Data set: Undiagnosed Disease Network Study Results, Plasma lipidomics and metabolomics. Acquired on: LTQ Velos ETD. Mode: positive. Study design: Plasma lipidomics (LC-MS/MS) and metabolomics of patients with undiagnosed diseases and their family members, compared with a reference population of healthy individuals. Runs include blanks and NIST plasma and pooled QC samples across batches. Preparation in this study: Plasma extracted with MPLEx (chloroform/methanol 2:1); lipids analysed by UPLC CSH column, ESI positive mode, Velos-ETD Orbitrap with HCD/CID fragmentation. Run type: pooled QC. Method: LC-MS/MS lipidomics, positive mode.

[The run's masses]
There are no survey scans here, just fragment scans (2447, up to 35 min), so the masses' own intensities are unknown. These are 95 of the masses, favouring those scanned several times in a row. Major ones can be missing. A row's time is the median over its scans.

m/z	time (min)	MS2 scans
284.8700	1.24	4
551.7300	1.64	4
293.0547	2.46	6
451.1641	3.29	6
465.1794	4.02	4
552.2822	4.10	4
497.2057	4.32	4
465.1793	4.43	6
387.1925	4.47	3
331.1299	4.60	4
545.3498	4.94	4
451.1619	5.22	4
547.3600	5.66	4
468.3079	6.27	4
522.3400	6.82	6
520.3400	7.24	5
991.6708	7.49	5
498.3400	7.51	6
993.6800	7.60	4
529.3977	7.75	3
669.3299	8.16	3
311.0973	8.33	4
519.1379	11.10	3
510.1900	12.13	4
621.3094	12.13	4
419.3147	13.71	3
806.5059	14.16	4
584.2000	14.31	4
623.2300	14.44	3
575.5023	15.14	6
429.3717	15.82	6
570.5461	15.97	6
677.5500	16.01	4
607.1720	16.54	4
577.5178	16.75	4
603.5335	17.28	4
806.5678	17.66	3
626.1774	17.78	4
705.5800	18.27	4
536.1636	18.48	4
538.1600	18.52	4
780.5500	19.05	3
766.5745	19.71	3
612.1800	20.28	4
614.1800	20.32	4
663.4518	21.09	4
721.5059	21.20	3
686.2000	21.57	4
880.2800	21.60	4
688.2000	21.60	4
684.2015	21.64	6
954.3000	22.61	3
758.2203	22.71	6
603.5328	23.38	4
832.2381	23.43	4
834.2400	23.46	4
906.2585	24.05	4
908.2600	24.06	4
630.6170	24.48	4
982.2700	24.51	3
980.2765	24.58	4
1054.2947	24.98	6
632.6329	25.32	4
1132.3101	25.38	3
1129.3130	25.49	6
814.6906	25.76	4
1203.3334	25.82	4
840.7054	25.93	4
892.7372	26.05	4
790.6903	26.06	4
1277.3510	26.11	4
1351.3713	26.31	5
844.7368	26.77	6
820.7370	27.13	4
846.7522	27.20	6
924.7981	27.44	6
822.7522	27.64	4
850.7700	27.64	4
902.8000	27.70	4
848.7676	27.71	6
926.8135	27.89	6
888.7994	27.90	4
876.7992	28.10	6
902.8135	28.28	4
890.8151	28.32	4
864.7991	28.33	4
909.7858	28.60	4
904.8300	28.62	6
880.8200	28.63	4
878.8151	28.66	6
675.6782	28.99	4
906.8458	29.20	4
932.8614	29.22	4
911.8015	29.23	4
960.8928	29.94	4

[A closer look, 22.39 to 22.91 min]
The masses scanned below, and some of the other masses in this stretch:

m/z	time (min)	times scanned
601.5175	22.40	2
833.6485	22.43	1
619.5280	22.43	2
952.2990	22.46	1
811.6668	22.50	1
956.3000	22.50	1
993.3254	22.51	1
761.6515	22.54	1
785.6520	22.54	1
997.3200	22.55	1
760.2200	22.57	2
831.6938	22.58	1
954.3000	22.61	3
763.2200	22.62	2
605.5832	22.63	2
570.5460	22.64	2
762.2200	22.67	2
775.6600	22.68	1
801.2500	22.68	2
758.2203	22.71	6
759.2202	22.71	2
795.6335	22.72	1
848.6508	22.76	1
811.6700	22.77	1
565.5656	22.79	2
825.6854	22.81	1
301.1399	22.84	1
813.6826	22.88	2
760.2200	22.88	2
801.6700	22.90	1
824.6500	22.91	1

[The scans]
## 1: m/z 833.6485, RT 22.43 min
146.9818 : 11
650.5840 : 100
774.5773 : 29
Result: Probably SM 42:3;O2, C47H91N2O6P, as [M+Na]+. (p = 0.82).
Annotated peaks:
- 146.9818 = C2H5NaO4P+
- 774.5773 = C44H82NNaO6P+ (loss of C3H9N)

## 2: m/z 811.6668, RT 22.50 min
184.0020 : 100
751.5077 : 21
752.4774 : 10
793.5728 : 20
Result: Appears at about the same time as scan 1, and together they fit one molecule, C47H91N2O6P, as [M+Na]+ there and [M+H]+ here. That would make the ion C47H92N2O6P+.

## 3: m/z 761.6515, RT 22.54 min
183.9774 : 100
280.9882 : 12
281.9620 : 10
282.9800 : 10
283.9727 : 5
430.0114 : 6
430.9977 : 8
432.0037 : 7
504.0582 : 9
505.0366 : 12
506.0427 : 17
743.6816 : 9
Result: Ion formula probably C43H90N2O6P+. This scan alone may not settle the call. Much of the strong signal is not assigned to this ion.

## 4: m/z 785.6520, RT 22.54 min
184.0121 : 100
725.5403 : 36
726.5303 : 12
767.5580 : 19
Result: Ion formula probably C45H90N2O6P+.

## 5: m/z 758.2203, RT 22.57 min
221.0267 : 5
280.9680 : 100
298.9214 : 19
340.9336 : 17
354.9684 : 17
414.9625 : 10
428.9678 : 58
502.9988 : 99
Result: Reads as siloxane background ion. This scan alone may not settle the call. (p = 0.93)

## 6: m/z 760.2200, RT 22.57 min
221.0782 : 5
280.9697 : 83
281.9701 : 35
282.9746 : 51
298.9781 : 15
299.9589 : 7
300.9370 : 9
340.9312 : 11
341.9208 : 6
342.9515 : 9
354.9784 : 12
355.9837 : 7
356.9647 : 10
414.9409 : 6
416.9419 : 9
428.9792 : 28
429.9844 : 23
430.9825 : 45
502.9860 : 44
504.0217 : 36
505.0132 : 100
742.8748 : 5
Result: Reads as siloxane background ion. This scan alone may not settle the call. (p = 0.93)

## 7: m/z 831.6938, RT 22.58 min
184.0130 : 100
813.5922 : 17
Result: Probably SM 42:1;O3, C47H95N2O7P, as [M+H]+. This scan alone may not settle the call. (p = 0.73)

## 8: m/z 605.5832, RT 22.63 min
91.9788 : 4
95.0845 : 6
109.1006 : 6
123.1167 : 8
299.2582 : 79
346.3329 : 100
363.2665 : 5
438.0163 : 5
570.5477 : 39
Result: Reads as inorganic or metal-containing ion. This scan alone may not settle the call. (p = 0.78)

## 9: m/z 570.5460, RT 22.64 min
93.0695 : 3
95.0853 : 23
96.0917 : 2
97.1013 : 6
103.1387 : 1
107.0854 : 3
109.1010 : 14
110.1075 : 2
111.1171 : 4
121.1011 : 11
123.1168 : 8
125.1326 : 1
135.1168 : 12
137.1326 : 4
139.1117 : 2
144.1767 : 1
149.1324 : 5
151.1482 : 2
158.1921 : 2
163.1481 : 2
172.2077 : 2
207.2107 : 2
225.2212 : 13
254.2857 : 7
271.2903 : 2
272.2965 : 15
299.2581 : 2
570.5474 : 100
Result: Small ions: 163.1481 C12H19+, 151.1482 C11H19+, 149.1324 C11H17+, 139.1117 C9H15O+, 137.1326 C10H17+, 135.1168 C10H15+, 125.1326 C9H17+, 123.1168 C9H15+, 121.1011 C9H13+, 111.1171 C8H15+, 109.1010 C8H13+, 107.0854 C8H11+, 97.1013 C7H13+, 95.0853 C7H11+, 93.0695 C7H9+. No formula scored well. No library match.

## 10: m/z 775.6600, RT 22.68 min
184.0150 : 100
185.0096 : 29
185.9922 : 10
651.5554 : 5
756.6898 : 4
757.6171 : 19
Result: A weak lead: PE-Cer 42:1;O2, C44H89N2O6P, [M+H]+. What was isolated is the M+2 isotope of that ion. (p = 0.62)

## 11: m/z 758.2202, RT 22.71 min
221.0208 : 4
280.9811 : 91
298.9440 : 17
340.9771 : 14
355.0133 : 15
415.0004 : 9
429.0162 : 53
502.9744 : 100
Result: Reads as siloxane background ion. This scan alone may not settle the call. (p = 0.93)

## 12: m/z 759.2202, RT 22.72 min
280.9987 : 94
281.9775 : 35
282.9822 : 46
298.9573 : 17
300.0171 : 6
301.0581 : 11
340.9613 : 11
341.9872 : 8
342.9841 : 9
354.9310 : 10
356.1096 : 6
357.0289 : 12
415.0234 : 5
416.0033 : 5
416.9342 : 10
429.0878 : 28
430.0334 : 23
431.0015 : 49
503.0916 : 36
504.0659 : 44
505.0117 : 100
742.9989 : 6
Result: Reads as siloxane background ion. This scan alone may not settle the call. (p = 0.93)

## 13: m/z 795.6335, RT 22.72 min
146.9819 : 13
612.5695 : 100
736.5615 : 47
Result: Likely formula C44H89N2O6P ([M+Na]+, ion C44H89N2NaO6P+). (p = 0.77). Class: Sphingolipids.
Annotated peaks:
- 146.9819 = C2H5NaO4P+
- 736.5615 = C41H80NNaO6P+ (loss of C3H9N)

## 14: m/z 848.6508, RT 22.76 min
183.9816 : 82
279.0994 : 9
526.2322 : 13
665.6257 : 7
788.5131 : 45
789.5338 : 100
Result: Ion formula probably C50H91NO7P+. This scan alone may not settle the call. Much of the strong signal is not assigned to this ion.

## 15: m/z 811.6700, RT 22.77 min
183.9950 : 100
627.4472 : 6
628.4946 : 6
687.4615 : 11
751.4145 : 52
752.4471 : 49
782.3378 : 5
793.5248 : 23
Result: Ion formula probably C47H92N2O6P+. This scan alone may not settle the call. Much of the strong signal is not assigned to this ion.

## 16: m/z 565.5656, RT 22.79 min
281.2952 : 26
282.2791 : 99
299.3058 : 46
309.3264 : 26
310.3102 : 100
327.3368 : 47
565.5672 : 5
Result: Likely N-[2-(hexadecanoylamino)ethyl]octadecanamide, CCCCCCCCCCCCCCCCCC(=O)NCCNC(=O)CCCCCCCCCCCCCCC or a close isomer (C36H72N2O2, [M+H]+). (p = 0.73). Class: Fatty Acyls.
Annotated peaks:
- 281.2952 = C18H37N2+
- 282.2791 = C18H36NO+
- 299.3058 = C18H39N2O+
- 309.3264 = C20H41N2+
- 310.3102 = C20H40NO+
- 327.3368 = C20H43N2O+
- 565.5672 = C36H73N2O2+ (precursor)

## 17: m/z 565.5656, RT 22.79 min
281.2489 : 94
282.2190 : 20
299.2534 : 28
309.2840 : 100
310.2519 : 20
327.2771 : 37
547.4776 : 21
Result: Composition C36H73N2O2+; not identified further. This scan alone may not settle the call. Much of the strong signal is not assigned to this ion.

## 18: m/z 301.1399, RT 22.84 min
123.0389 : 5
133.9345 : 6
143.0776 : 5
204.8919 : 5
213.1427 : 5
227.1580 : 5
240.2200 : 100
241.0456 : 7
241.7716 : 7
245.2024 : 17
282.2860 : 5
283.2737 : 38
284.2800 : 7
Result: Composition C16H22NaO4+; not identified further. This ion alone may not settle the call.

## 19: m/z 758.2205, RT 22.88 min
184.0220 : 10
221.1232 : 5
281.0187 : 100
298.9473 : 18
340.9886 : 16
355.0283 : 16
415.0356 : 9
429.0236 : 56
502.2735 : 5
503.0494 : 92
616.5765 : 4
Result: Reads as siloxane background ion. This scan alone may not settle the call. (p = 0.93)

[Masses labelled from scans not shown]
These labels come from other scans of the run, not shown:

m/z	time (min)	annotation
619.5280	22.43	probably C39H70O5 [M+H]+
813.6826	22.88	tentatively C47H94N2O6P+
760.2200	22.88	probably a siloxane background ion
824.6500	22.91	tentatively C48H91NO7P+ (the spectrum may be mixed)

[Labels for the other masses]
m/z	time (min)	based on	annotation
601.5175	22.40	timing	probably [M+H-H2O]+ of the molecule that gives 619.5280 (C39H70O5)
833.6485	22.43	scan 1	likely SM 42:3;O2, C47H91N2O6P [M+Na]+
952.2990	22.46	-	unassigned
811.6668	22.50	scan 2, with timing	probably [M+H]+ of the molecule that gives 833.6485 (likely SM 42:3;O2)
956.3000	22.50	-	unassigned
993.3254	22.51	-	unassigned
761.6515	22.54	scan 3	tentatively C43H90N2O6P+ (the spectrum may be mixed)
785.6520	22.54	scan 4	tentatively C45H90N2O6P+
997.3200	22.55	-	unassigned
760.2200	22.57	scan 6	probably a siloxane background ion
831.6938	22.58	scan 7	likely SM 42:1;O3, C47H95N2O7P [M+H]+
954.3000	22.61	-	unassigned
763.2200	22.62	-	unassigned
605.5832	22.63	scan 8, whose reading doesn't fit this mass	unassigned
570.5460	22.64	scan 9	unassigned
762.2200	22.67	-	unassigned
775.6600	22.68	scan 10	perhaps an isotope peak of C44H90N2O6P+
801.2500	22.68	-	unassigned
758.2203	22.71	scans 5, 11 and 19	probably a siloxane background ion
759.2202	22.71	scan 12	probably a siloxane background ion
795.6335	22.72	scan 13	probably C44H89N2O6P [M+Na]+
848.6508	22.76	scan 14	tentatively C50H91NO7P+ (the spectrum may be mixed)
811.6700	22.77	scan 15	tentatively C47H92N2O6P+ (the spectrum may be mixed)
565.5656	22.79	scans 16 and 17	likely N-[2-(hexadecanoylamino)ethyl]octadecanamide or an isomer, C36H72N2O2 [M+H]+, usually a lab contaminant
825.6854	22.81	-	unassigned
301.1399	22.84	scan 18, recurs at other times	probably C16H22NaO4+ (perhaps background, or a peak's tail)
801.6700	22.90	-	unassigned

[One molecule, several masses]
- At 22.43 min, 2 masses probably come from one molecule, likely SM 42:3;O2 (C47H91N2O6P): 833.6485 [M+Na]+ and 811.6668 [M+H]+.
- At 22.43 min, 2 masses probably come from one molecule, C39H70O5: 619.5280 [M+H]+ and 601.5175 [M+H-H2O]+.